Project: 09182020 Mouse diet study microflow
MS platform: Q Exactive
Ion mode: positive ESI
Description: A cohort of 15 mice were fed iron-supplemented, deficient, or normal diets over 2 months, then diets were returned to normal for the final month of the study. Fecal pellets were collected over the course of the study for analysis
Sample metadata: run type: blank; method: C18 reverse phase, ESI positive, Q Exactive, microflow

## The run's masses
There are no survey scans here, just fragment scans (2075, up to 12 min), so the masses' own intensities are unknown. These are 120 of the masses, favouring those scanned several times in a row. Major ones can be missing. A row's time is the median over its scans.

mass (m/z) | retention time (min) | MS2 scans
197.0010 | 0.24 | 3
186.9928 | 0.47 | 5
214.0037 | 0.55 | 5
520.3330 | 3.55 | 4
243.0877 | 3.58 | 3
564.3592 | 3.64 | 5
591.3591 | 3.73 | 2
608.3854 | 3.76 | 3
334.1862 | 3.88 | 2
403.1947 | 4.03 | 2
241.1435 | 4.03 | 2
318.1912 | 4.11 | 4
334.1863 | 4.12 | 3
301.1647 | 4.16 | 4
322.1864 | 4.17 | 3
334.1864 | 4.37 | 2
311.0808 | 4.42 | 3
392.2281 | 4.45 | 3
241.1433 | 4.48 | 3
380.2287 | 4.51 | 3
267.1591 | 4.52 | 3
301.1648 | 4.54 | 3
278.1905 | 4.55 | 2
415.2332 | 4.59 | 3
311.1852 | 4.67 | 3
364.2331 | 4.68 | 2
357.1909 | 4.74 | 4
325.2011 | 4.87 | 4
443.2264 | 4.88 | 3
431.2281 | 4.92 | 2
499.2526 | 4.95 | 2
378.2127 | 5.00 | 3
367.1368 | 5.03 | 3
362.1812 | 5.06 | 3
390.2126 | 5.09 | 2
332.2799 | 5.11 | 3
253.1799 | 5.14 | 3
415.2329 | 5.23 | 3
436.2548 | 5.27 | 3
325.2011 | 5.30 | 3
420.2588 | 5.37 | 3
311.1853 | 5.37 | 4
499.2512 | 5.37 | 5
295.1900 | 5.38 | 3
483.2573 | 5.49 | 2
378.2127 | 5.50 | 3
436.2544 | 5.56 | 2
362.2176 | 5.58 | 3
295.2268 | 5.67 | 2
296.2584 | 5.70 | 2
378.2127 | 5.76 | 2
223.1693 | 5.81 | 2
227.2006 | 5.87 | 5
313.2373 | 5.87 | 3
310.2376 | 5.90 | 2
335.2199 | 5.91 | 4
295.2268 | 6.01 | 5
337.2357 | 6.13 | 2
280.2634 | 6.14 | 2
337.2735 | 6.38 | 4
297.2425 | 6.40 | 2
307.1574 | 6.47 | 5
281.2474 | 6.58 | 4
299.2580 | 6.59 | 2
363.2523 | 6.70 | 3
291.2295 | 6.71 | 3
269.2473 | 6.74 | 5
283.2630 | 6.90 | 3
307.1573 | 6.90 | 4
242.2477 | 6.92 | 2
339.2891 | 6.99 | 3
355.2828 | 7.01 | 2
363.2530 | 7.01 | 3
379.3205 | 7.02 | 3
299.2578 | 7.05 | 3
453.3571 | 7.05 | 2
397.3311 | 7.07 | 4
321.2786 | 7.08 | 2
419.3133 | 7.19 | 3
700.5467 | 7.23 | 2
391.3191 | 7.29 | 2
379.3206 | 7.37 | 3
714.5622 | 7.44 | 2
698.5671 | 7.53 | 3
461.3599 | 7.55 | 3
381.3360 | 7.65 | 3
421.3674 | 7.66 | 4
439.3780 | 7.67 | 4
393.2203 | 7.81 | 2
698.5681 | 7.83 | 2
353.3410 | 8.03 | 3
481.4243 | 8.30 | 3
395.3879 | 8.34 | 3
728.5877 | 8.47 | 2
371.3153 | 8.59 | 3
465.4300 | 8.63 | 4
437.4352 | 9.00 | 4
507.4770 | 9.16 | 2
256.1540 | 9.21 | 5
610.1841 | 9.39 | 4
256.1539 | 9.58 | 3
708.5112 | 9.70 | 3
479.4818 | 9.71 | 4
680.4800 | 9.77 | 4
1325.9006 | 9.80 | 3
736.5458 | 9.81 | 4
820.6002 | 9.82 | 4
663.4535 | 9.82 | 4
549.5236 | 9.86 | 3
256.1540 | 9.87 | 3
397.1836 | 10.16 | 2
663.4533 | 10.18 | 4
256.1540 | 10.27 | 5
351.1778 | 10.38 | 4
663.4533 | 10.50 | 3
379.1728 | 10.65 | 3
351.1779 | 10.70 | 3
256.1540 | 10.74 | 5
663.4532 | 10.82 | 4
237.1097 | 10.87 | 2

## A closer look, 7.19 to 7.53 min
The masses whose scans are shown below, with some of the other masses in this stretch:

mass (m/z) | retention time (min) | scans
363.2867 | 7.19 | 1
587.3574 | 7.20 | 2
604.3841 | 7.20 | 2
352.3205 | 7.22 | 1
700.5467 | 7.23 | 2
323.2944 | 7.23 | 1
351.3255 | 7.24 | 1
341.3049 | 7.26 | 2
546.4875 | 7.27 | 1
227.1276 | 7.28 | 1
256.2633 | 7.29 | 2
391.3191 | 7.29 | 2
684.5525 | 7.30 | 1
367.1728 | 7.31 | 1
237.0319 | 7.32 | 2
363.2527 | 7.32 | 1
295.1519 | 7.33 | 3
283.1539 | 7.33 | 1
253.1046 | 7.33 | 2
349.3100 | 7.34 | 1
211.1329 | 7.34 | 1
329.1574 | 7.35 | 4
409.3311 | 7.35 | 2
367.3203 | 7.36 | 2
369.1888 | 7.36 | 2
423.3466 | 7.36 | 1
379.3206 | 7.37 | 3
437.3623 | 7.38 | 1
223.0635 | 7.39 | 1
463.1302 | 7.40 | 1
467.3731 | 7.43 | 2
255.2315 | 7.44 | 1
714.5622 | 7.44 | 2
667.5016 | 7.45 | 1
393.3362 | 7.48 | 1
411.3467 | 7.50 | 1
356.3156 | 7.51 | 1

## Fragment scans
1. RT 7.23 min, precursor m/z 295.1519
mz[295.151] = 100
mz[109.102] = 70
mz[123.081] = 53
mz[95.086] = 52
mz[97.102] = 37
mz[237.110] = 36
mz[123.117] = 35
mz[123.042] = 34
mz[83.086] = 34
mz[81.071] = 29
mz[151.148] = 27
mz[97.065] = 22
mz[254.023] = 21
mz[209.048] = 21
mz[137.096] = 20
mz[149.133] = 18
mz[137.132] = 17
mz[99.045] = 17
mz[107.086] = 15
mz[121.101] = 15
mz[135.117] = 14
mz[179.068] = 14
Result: Ion formula probably C14H24NaO5+. A better scan would help confirm this.
Assigned peaks:
  m/z 81.071 C6H9+
  m/z 83.086 C6H11+
  m/z 95.086 C7H11+
  m/z 97.065 C6H9O+ loss of C8H15NaO4
  m/z 97.102 C7H13+ loss of C7H11NaO5
  m/z 99.045 C5H7O2+ loss of C9H17NaO3
  m/z 107.086 C8H11+ loss of C6H13NaO5
  m/z 109.102 C8H13+ loss of C6H11NaO5
  m/z 137.132 C10H17+ loss of C4H7NaO5
  m/z 149.133 C11H17+ loss of C3H7NaO5
  m/z 151.148 C11H19+ loss of C3H5NaO5
  m/z 179.068 C8H12NaO3+ loss of C6H12O2
  m/z 237.110 C11H18NaO4+ loss of C3H6O
  m/z 295.151 precursor

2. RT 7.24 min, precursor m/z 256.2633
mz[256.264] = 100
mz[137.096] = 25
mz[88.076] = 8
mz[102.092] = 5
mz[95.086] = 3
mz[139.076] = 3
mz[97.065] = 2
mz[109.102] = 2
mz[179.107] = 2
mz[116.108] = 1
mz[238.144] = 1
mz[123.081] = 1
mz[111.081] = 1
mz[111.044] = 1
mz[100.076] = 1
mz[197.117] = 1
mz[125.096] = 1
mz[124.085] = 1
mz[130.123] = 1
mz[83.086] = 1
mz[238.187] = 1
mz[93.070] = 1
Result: Composition C16H34NO+; not identified further.

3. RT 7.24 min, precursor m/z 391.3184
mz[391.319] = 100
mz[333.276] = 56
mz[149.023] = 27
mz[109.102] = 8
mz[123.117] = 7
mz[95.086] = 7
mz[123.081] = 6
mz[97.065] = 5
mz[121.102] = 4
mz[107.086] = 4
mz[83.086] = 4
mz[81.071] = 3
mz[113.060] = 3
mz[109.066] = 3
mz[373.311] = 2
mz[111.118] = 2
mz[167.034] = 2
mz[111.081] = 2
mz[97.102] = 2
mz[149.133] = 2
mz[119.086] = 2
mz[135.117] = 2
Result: Fragments with one fitting formula: 113.060 C6H9O2+, 109.102 C8H13+, 107.086 C8H11+, 97.065 C6H9O+, 95.086 C7H11+, 83.086 C6H11+, 81.071 C6H9+. Formula candidates: C23H44NaO3+, score 0.18. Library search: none.

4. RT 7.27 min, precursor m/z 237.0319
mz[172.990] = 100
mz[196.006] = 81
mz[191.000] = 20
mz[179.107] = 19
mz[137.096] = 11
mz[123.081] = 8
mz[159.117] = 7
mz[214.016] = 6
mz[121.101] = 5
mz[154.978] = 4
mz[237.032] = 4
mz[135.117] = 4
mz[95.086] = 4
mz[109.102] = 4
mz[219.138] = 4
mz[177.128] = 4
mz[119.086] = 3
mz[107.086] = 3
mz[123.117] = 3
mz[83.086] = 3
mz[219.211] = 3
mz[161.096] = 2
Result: Reads as iron adduct ion (FeC9H13N2O2+).

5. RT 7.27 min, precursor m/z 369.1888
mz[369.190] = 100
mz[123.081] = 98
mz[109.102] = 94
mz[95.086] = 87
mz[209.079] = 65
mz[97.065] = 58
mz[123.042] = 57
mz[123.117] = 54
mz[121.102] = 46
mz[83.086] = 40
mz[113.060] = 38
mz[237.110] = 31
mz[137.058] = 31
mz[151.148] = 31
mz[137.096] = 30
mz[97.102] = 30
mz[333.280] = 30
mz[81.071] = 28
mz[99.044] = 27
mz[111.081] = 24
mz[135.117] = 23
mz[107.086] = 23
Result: Likely formula C17H30O7 ([M+Na]+, ion C17H30NaO7+). A better scan would help confirm this.
Assigned peaks:
  m/z 81.071 C6H9+
  m/z 83.086 C6H11+
  m/z 95.086 C7H11+
  m/z 97.065 C6H9O+
  m/z 97.102 C7H13+
  m/z 99.044 C5H7O2+
  m/z 107.086 C8H11+
  m/z 109.102 C8H13+
  m/z 111.081 C7H11O+
  m/z 113.060 C6H9O2+
  m/z 137.058 C6H10NaO2+
  m/z 151.148 C11H19+
  m/z 209.079 C9H14NaO4+ loss of C8H16O3
  m/z 237.110 C11H18NaO4+ loss of C6H12O3
  m/z 369.190 precursor

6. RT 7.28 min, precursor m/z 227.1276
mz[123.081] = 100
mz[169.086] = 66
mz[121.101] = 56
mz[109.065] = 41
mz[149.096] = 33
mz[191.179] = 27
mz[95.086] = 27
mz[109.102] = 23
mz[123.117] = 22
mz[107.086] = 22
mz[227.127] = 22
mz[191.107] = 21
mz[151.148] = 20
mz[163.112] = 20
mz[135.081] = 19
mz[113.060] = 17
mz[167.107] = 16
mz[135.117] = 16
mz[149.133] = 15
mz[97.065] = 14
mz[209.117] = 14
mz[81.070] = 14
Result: Likely formula C12H18O4 ([M+H]+, ion C12H19O4+).
Assigned peaks:
  m/z 81.070 C6H9+ loss of C6H10O4
  m/z 95.086 C7H11+ loss of C5H8O4
  m/z 97.065 C6H9O+ loss of C6H10O3
  m/z 107.086 C8H11+ loss of C4H8O4
  m/z 109.065 C7H9O+ loss of C5H10O3
  m/z 109.102 C8H13+ loss of C4H6O4
  m/z 113.060 C6H9O2+ loss of C6H10O2
  m/z 135.081 C9H11O+ loss of C3H8O3
  m/z 149.096 C10H13O+ loss of C2H6O3
  m/z 149.133 C11H17+ loss of CH2O4
  m/z 163.112 C11H15O+ loss of CH2O2 + H2O
  m/z 167.107 C10H15O2+ loss of C2H4O2
  m/z 169.086 C9H13O3+ loss of C3H6O
  m/z 191.107 C12H15O2+ loss of 2 H2O
  m/z 209.117 C12H17O3+ loss of H2O
  m/z 227.127 precursor

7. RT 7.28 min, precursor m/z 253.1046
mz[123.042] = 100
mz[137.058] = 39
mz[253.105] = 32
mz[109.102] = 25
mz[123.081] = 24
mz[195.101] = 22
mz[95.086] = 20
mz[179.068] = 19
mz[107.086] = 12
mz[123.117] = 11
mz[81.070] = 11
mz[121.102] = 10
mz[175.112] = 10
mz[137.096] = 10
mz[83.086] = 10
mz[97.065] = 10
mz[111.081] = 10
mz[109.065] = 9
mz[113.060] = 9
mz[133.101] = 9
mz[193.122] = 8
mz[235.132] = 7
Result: Ion formula probably C11H18NaO5+.
Assigned peaks:
  m/z 81.070 C6H9+ loss of C5H9NaO5
  m/z 83.086 C6H11+ loss of C5H7NaO5
  m/z 95.086 C7H11+ loss of C4H7NaO5
  m/z 97.065 C6H9O+ loss of C5H9NaO4
  m/z 107.086 C8H11+ loss of C3H7NaO5
  m/z 109.065 C7H9O+ loss of C4H9NaO4
  m/z 109.102 C8H13+ loss of C3H5NaO5
  m/z 111.081 C7H11O+ loss of C4H7NaO4
  m/z 113.060 C6H9O2+ loss of C5H9NaO3
  m/z 133.101 C10H13+
  m/z 137.058 C6H10NaO2+ loss of C5H8O3
  m/z 179.068 C8H12NaO3+ loss of C3H6O2
  m/z 195.101 C9H16NaO3+ loss of C2H2O2
  m/z 253.105 precursor

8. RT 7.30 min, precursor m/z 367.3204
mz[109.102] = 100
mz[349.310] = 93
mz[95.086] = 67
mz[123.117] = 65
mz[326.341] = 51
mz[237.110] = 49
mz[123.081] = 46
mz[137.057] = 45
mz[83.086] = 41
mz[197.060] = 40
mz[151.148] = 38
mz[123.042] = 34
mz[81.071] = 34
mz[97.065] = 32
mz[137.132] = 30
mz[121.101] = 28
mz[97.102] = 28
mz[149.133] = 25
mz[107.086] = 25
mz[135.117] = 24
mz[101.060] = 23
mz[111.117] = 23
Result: Composition C23H43O3+; not identified further.
Assigned peaks:
  m/z 81.071 C6H9+
  m/z 83.086 C6H11+
  m/z 95.086 C7H11+
  m/z 97.065 C6H9O+
  m/z 97.102 C7H13+
  m/z 101.060 C5H9O2+
  m/z 107.086 C8H11+
  m/z 109.102 C8H13+
  m/z 111.117 C8H15+
  m/z 137.132 C10H17+
  m/z 149.133 C11H17+
  m/z 151.148 C11H19+
  m/z 349.310 C23H41O2+ loss of H2O

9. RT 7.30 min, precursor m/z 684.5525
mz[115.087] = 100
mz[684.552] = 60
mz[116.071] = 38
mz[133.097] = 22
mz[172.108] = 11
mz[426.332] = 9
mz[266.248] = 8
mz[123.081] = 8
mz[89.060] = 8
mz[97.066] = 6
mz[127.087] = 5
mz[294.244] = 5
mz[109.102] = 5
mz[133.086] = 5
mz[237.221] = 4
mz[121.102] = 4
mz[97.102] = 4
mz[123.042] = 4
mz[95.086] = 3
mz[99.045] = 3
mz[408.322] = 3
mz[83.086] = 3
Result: Fragments with one fitting formula: 172.108 C7H14N3O2+, 133.097 C5H13N2O2+, 127.087 C6H11N2O+, 116.071 C5H10NO2+, 115.087 C5H11N2O+, 97.066 C6H9O+, 89.060 C4H9O2+. Formula candidates: C38H74N3O7+, score 0.50. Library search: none.

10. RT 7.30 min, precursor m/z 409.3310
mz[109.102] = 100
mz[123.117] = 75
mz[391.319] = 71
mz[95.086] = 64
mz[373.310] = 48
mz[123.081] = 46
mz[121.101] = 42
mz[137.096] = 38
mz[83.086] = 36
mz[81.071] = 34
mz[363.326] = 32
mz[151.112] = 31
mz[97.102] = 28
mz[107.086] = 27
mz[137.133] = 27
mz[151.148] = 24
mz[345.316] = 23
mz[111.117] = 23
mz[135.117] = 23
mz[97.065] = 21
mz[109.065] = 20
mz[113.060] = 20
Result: Composition C25H45O4+; not identified further.
Assigned peaks:
  m/z 81.071 C6H9+
  m/z 83.086 C6H11+
  m/z 95.086 C7H11+
  m/z 97.065 C6H9O+
  m/z 97.102 C7H13+
  m/z 107.086 C8H11+
  m/z 109.065 C7H9O+
  m/z 109.102 C8H13+
  m/z 111.117 C8H15+
  m/z 113.060 C6H9O2+
  m/z 137.133 C10H17+
  m/z 151.112 C10H15O+
  m/z 151.148 C11H19+
  m/z 345.316 C24H41O+ loss of CH2O2 + H2O
  m/z 363.326 C24H43O2+ loss of CH2O2
  m/z 373.310 C25H41O2+ loss of 2 H2O

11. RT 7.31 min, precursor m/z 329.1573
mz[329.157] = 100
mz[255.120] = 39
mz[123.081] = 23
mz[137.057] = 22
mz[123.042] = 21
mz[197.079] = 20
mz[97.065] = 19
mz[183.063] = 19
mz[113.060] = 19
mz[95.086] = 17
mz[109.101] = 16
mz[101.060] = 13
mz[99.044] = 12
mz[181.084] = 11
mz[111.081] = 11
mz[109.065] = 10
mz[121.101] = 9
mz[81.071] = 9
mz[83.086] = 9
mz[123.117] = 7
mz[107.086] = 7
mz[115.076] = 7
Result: Ion formula probably C14H26NaO7+. Another ion of the same compound would help confirm this.
Assigned peaks:
  m/z 81.071 C6H9+
  m/z 83.086 C6H11+
  m/z 95.086 C7H11+
  m/z 97.065 C6H9O+
  m/z 99.044 C5H7O2+
  m/z 101.060 C5H9O2+
  m/z 107.086 C8H11+
  m/z 109.065 C7H9O+
  m/z 109.101 C8H13+
  m/z 111.081 C7H11O+
  m/z 113.060 C6H9O2+
  m/z 115.076 C6H11O2+
  m/z 137.057 C6H10NaO2+ loss of C8H16O5
  m/z 181.084 C8H14NaO3+ loss of C6H12O4
  m/z 183.063 C7H12NaO4+ loss of C7H14O3
  m/z 197.079 C8H14NaO4+ loss of C6H12O3
  m/z 255.120 C11H20NaO5+ loss of C3H6O2
  m/z 329.157 precursor

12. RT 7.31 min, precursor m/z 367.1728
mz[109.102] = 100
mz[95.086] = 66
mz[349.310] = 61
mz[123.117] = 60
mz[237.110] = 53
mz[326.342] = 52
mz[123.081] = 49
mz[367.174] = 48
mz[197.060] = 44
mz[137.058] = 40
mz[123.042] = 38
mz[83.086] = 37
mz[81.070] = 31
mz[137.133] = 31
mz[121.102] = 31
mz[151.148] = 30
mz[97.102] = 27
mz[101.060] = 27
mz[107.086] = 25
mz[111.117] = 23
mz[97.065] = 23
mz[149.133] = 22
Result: Likely formula C17H28O7 ([M+Na]+, ion C17H28NaO7+).
Assigned peaks:
  m/z 81.070 C6H9+
  m/z 83.086 C6H11+
  m/z 95.086 C7H11+
  m/z 97.065 C6H9O+
  m/z 97.102 C7H13+
  m/z 101.060 C5H9O2+
  m/z 107.086 C8H11+
  m/z 109.102 C8H13+
  m/z 111.117 C8H15+
  m/z 137.058 C6H10NaO2+
  m/z 137.133 C10H17+
  m/z 149.133 C11H17+
  m/z 151.148 C11H19+
  m/z 197.060 C13H9O2+
  m/z 237.110 C11H18NaO4+ loss of C6H10O3
  m/z 367.174 precursor

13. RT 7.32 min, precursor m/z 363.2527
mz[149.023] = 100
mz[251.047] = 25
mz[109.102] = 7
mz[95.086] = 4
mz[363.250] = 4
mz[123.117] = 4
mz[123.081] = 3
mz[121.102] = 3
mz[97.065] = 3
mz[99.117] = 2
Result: Likely formula C22H34O4 ([M+H]+, ion C22H35O4+). Likely class: Benzene and substituted derivatives.
Ranked candidates for C22H34O4 [M+H]+:
  Diheptyl phthalate, CCCCCCCOC(=O)c1ccccc1C(=O)OCCCCCCC 0.09
  2-tetradecoxycarbonylbenzoic acid, CCCCCCCCCCCCCCOC(=O)c1ccccc1C(=O)O 0.05
  Diisoheptyl phthalate, CC(C)CCCCOC(=O)c1ccccc1C(=O)OCCCCC(C)C 0.04
  other 0.82
Assigned peaks:
  m/z 95.086 C7H11+
  m/z 109.102 C8H13+
  m/z 149.023 C8H5O3+

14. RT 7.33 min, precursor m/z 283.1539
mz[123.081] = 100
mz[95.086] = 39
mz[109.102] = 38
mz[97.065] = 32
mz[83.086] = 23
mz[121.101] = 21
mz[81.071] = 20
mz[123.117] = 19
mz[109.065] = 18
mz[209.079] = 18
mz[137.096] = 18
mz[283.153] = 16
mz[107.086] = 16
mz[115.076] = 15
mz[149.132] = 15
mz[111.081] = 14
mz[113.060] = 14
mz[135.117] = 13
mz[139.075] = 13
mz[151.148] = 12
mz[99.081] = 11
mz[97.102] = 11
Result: Likely formula C15H22O5 ([M+H]+, ion C15H23O5+).
Ranked candidates for C15H22O5 [M+H]+:
  artemisinin, CC1CCC2C(C)C(=O)OC3OC4(C)CCC1C32OO4 0.35
  CC(C=CC1(O)C2(C)COC1(C)CC(O)C2)=CC(=O)O 0.09
  CC1CCC23OOC(C)(O2)C2OC3(C1)C(C)C(=O)C2C 0.05
  other 0.51
Assigned peaks:
  m/z 81.071 C6H9+
  m/z 83.086 C6H11+
  m/z 95.086 C7H11+ loss of C8H12O5
  m/z 97.065 C6H9O+ loss of C9H14O4
  m/z 97.102 C7H13+ loss of C8H10O5
  m/z 99.081 C6H11O+ loss of C9H12O4
  m/z 107.086 C8H11+ loss of C7H12O5
  m/z 109.065 C7H9O+ loss of C8H14O4
  m/z 109.102 C8H13+ loss of C7H10O5
  m/z 111.081 C7H11O+ loss of C8H12O4
  m/z 113.060 C6H9O2+ loss of C9H14O3
  m/z 115.076 C6H11O2+ loss of C9H12O3
  m/z 139.075 C8H11O2+ loss of C7H12O3
  m/z 149.132 C11H17+ loss of C4H6O5
  m/z 151.148 C11H19+ loss of C4H4O5
  m/z 283.153 precursor

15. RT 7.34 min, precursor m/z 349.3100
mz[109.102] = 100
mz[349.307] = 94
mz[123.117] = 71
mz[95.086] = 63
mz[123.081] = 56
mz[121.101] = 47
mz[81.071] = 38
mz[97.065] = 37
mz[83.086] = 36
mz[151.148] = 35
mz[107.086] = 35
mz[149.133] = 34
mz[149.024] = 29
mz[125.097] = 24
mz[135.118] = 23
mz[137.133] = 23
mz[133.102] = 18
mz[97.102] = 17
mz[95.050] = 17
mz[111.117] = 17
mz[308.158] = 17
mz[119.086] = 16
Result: Composition C23H41O2+; not identified further.
Assigned peaks:
  m/z 81.071 C6H9+
  m/z 83.086 C6H11+
  m/z 95.050 C6H7O+
  m/z 95.086 C7H11+
  m/z 97.065 C6H9O+
  m/z 97.102 C7H13+
  m/z 107.086 C8H11+
  m/z 109.102 C8H13+
  m/z 111.117 C8H15+
  m/z 119.086 C9H11+
  m/z 133.102 C10H13+
  m/z 137.133 C10H17+
  m/z 149.133 C11H17+
  m/z 151.148 C11H19+ loss of C12H22O2
  m/z 349.307 precursor

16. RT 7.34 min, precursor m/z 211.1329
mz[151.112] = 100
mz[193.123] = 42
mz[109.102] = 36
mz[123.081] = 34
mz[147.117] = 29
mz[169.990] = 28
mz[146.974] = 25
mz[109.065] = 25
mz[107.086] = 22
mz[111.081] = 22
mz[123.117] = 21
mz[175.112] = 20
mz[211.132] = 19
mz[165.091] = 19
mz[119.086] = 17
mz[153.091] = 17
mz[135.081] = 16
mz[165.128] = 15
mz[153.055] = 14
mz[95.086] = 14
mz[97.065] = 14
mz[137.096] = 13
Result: Likely formula C12H18O3 ([M+H]+, ion C12H19O3+).
Assigned peaks:
  m/z 95.086 C7H11+ loss of C5H8O3
  m/z 97.065 C6H9O+ loss of C6H10O2
  m/z 107.086 C8H11+ loss of C4H8O3
  m/z 109.065 C7H9O+ loss of C5H10O2
  m/z 109.102 C8H13+ loss of C4H6O3
  m/z 111.081 C7H11O+ loss of C5H8O2
  m/z 119.086 C9H11+ loss of C3H8O3
  m/z 135.081 C9H11O+ loss of C3H8O2
  m/z 147.117 C11H15+ loss of CH2O2 + H2O
  m/z 151.112 C10H15O+ loss of C2H4O2
  m/z 153.055 C8H9O3+ loss of C4H10
  m/z 153.091 C9H13O2+ loss of C3H6O
  m/z 165.091 C10H13O2+ loss of C2H6O
  m/z 165.128 C11H17O+ loss of CH2O2
  m/z 175.112 C12H15O+ loss of 2 H2O
  m/z 193.123 C12H17O2+ loss of H2O
  m/z 211.132 precursor

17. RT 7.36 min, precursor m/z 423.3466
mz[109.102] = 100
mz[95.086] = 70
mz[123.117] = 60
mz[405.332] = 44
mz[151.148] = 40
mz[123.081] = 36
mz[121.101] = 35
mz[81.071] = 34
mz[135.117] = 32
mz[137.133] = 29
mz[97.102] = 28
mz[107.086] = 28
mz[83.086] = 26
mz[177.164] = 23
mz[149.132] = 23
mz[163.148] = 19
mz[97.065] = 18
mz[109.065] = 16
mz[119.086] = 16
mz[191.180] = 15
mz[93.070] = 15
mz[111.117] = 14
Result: Composition C26H47O4+; not identified further.
Assigned peaks:
  m/z 81.071 C6H9+
  m/z 83.086 C6H11+
  m/z 93.070 C7H9+
  m/z 95.086 C7H11+
  m/z 97.065 C6H9O+
  m/z 97.102 C7H13+
  m/z 107.086 C8H11+
  m/z 109.065 C7H9O+
  m/z 109.102 C8H13+
  m/z 111.117 C8H15+
  m/z 119.086 C9H11+
  m/z 137.133 C10H17+
  m/z 149.132 C11H17+
  m/z 151.148 C11H19+
  m/z 163.148 C12H19+
  m/z 177.164 C13H21+
  m/z 191.180 C14H23+

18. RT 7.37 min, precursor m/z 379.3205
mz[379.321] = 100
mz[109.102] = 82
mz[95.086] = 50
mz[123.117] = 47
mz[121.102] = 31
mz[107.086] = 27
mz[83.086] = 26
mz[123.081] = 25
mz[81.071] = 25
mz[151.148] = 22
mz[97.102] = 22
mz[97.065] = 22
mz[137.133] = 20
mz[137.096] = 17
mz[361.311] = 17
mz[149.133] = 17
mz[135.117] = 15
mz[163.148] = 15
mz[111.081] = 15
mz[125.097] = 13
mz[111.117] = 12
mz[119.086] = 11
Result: Level 3: related to FA 20:2, with +C4H6O (+70.0419 Da). So [M+H]+ of C24H42O3. The link is tentative.
Assigned peaks:
  m/z 81.071 C6H9+
  m/z 83.086 C6H11+
  m/z 95.086 C7H11+
  m/z 97.065 C6H9O+
  m/z 97.102 C7H13+
  m/z 107.086 C8H11+
  m/z 109.102 C8H13+
  m/z 111.081 C7H11O+
  m/z 111.117 C8H15+
  m/z 119.086 C9H11+
  m/z 137.133 C10H17+
  m/z 149.133 C11H17+
  m/z 151.148 C11H19+
  m/z 163.148 C12H19+
  m/z 361.311 C24H41O2+ loss of H2O
  m/z 379.321 precursor

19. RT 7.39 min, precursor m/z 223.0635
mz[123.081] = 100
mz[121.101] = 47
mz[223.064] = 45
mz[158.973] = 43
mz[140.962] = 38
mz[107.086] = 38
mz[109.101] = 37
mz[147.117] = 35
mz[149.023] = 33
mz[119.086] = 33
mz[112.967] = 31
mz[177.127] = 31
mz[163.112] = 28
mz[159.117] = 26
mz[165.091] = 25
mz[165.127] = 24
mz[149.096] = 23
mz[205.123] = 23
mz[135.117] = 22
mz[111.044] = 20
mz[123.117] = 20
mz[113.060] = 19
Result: Fragments with one fitting formula: 119.086 C9H11+, 113.060 C6H9O2+, 107.086 C8H11+. No formula scored well. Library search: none.

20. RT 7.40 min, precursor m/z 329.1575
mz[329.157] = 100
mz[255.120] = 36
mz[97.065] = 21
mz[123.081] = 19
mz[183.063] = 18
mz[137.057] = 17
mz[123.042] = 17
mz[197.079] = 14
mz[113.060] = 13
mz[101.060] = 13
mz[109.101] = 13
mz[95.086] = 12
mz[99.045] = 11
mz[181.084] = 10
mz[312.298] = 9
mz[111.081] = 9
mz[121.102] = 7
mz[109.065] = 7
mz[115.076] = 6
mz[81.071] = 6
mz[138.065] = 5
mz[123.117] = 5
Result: Ion formula probably C14H26NaO7+. Another ion of the same compound would help confirm this.
Assigned peaks:
  m/z 81.071 C6H9+
  m/z 95.086 C7H11+
  m/z 97.065 C6H9O+
  m/z 99.045 C5H7O2+
  m/z 101.060 C5H9O2+
  m/z 109.065 C7H9O+
  m/z 109.101 C8H13+
  m/z 111.081 C7H11O+
  m/z 113.060 C6H9O2+
  m/z 115.076 C6H11O2+
  m/z 137.057 C6H10NaO2+ loss of C8H16O5
  m/z 181.084 C8H14NaO3+ loss of C6H12O4
  m/z 183.063 C7H12NaO4+ loss of C7H14O3
  m/z 197.079 C8H14NaO4+ loss of C6H12O3
  m/z 255.120 C11H20NaO5+ loss of C3H6O2
  m/z 329.157 precursor

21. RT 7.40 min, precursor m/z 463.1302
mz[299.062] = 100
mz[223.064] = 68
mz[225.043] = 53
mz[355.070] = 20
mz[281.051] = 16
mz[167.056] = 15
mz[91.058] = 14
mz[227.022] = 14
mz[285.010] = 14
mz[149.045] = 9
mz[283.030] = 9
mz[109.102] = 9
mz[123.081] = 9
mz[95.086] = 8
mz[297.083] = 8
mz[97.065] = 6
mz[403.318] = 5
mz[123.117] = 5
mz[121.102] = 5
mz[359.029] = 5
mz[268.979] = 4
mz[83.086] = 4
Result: Fragments with one fitting formula: 149.045 C5H9O5+, 109.102 C8H13+, 97.065 C6H9O+, 95.086 C7H11+. No formula scored well. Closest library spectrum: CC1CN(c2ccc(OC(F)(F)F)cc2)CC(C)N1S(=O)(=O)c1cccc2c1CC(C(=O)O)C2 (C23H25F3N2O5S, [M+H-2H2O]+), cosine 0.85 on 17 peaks; too weak to name it.

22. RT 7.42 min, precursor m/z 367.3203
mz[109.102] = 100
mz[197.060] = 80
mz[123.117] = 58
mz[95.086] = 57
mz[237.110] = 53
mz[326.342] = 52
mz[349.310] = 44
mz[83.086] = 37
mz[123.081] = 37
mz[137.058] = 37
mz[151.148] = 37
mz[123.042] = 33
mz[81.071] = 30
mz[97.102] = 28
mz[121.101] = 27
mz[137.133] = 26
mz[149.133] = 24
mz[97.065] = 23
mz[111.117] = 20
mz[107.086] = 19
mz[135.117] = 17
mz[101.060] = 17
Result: Likely formula C23H42O3 ([M+H]+, ion C23H43O3+).
Assigned peaks:
  m/z 81.071 C6H9+
  m/z 83.086 C6H11+
  m/z 95.086 C7H11+
  m/z 97.065 C6H9O+
  m/z 97.102 C7H13+
  m/z 101.060 C5H9O2+
  m/z 107.086 C8H11+
  m/z 109.102 C8H13+
  m/z 111.117 C8H15+
  m/z 137.133 C10H17+
  m/z 149.133 C11H17+
  m/z 151.148 C11H19+
  m/z 349.310 C23H41O2+ loss of H2O

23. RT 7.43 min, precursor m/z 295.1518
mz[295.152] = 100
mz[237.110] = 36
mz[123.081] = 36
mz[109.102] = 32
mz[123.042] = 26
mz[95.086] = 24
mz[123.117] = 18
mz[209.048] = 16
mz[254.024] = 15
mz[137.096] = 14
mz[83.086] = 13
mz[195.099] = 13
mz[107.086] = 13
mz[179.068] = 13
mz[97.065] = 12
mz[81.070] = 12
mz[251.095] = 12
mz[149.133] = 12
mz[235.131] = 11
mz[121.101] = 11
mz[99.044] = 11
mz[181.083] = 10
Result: Likely formula C14H24O5 ([M+Na]+, ion C14H24NaO5+).
Assigned peaks:
  m/z 81.070 C6H9+
  m/z 83.086 C6H11+
  m/z 95.086 C7H11+
  m/z 97.065 C6H9O+ loss of C8H15NaO4
  m/z 99.044 C5H7O2+ loss of C9H17NaO3
  m/z 107.086 C8H11+ loss of C6H13NaO5
  m/z 109.102 C8H13+ loss of C6H11NaO5
  m/z 149.133 C11H17+ loss of C3H7NaO5
  m/z 179.068 C8H12NaO3+ loss of C6H12O2
  m/z 181.083 C8H14NaO3+ loss of C6H10O2
  m/z 195.099 C9H16NaO3+ loss of C5H8O2
  m/z 235.131 C12H20NaO3+ loss of C2H4O2
  m/z 237.110 C11H18NaO4+ loss of C3H6O
  m/z 295.152 precursor

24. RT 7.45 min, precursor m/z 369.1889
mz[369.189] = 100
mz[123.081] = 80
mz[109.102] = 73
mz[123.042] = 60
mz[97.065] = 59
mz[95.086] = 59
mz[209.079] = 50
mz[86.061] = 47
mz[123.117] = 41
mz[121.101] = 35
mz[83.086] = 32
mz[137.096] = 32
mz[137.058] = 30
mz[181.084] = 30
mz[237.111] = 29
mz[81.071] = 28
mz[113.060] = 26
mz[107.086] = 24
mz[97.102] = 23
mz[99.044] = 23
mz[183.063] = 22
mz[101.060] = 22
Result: Likely formula C17H30O7 ([M+Na]+, ion C17H30NaO7+). A better scan would help confirm this.
Assigned peaks:
  m/z 81.071 C6H9+
  m/z 83.086 C6H11+
  m/z 95.086 C7H11+
  m/z 97.065 C6H9O+
  m/z 97.102 C7H13+
  m/z 99.044 C5H7O2+
  m/z 101.060 C5H9O2+
  m/z 107.086 C8H11+
  m/z 109.102 C8H13+
  m/z 113.060 C6H9O2+
  m/z 137.058 C6H10NaO2+
  m/z 181.084 C8H14NaO3+ loss of C9H16O4
  m/z 183.063 C7H12NaO4+ loss of C10H18O3
  m/z 209.079 C9H14NaO4+ loss of C8H16O3
  m/z 237.111 C11H18NaO4+ loss of C6H12O3
  m/z 369.189 precursor

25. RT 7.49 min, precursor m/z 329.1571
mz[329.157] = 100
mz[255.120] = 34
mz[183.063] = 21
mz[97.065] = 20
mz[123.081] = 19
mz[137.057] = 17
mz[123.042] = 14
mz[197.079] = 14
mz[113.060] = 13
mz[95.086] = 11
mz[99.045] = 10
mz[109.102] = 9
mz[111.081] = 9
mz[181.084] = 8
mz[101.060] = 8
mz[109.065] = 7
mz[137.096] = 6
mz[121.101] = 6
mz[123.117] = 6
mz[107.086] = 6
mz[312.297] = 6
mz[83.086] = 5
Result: Ion formula probably C14H26NaO7+. Another ion of the same compound would help confirm this.
Assigned peaks:
  m/z 83.086 C6H11+
  m/z 95.086 C7H11+
  m/z 97.065 C6H9O+
  m/z 99.045 C5H7O2+
  m/z 101.060 C5H9O2+
  m/z 107.086 C8H11+
  m/z 109.065 C7H9O+
  m/z 109.102 C8H13+
  m/z 111.081 C7H11O+
  m/z 113.060 C6H9O2+
  m/z 137.057 C6H10NaO2+ loss of C8H16O5
  m/z 181.084 C8H14NaO3+ loss of C6H12O4
  m/z 183.063 C7H12NaO4+ loss of C7H14O3
  m/z 197.079 C8H14NaO4+ loss of C6H12O3
  m/z 255.120 C11H20NaO5+ loss of C3H6O2
  m/z 329.157 precursor

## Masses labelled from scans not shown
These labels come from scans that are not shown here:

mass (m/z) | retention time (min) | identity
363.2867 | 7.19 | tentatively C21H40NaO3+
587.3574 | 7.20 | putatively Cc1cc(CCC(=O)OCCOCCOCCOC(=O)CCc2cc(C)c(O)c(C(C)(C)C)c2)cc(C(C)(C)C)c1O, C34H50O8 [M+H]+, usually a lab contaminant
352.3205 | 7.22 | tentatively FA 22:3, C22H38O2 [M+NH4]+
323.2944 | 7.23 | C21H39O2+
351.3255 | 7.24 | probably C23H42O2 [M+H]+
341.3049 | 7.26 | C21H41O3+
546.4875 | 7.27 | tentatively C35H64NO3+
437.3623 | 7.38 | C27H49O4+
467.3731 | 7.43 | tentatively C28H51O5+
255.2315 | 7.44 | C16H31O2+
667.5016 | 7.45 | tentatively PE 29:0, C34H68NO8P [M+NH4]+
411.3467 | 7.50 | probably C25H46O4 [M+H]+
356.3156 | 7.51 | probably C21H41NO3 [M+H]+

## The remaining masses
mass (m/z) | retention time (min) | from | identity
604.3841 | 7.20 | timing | probably [M+NH4]+ of the molecule that gives 587.3574 (C34H50O8), usually a lab contaminant
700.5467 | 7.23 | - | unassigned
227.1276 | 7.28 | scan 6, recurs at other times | probably C12H18O4 [M+H]+ (perhaps background, or a peak's tail)
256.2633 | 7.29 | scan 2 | probably C16H34NO+
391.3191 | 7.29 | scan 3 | unassigned
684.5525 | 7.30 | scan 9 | unassigned
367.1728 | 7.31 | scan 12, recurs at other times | probably C17H28O7 [M+Na]+ (perhaps background, or a peak's tail)
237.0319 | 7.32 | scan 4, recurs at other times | probably an iron adduct ion (perhaps background, or a peak's tail)
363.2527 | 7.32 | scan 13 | probably C22H34O4 [M+H]+
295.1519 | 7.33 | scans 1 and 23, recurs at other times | probably C14H24O5 [M+Na]+ (perhaps background, or a peak's tail)
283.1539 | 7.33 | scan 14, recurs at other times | probably C15H22O5 [M+H]+ (perhaps background, or a peak's tail)
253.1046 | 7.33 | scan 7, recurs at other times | tentatively C11H18NaO5+ (perhaps background, or a peak's tail)
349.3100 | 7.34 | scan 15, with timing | probably [M+H-H2O]+ of the molecule that gives 367.3203 (C23H42O3)
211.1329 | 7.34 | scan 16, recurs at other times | probably C12H18O3 [M+H]+ (perhaps background, or a peak's tail)
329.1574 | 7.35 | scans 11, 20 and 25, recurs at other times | tentatively C14H26NaO7+ (perhaps background, or a peak's tail)
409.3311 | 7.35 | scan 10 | C25H45O4+
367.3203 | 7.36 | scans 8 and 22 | probably C23H42O3 [M+H]+
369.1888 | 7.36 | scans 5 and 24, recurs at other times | probably C17H30O7 [M+Na]+ (perhaps background, or a peak's tail)
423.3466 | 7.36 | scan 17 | C26H47O4+
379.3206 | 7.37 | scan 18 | probably C24H42O3 [M+H]+
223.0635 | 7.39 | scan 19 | unassigned
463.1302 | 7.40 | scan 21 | unassigned
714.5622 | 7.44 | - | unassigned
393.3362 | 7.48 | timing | probably [M+H-H2O]+ of the molecule that gives 411.3467 (C25H46O4)

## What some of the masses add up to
- At 7.20 min, 2 masses probably come from one molecule, putatively Cc1cc(CCC(=O)OCCOCCOCCOC(=O)CCc2cc(C)c(O)c(C(C)(C)C)c2)cc(C(C)(C)C)c1O (C34H50O8), usually a lab contaminant: 587.3574 [M+H]+ and 604.3841 [M+NH4]+.
- At 7.36 min, 2 masses probably come from one molecule, C23H42O3: 367.3203 [M+H]+ and 349.3100 [M+H-H2O]+.
- At 7.50 min, 2 masses probably come from one molecule, C25H46O4: 411.3467 [M+H]+ and 393.3362 [M+H-H2O]+.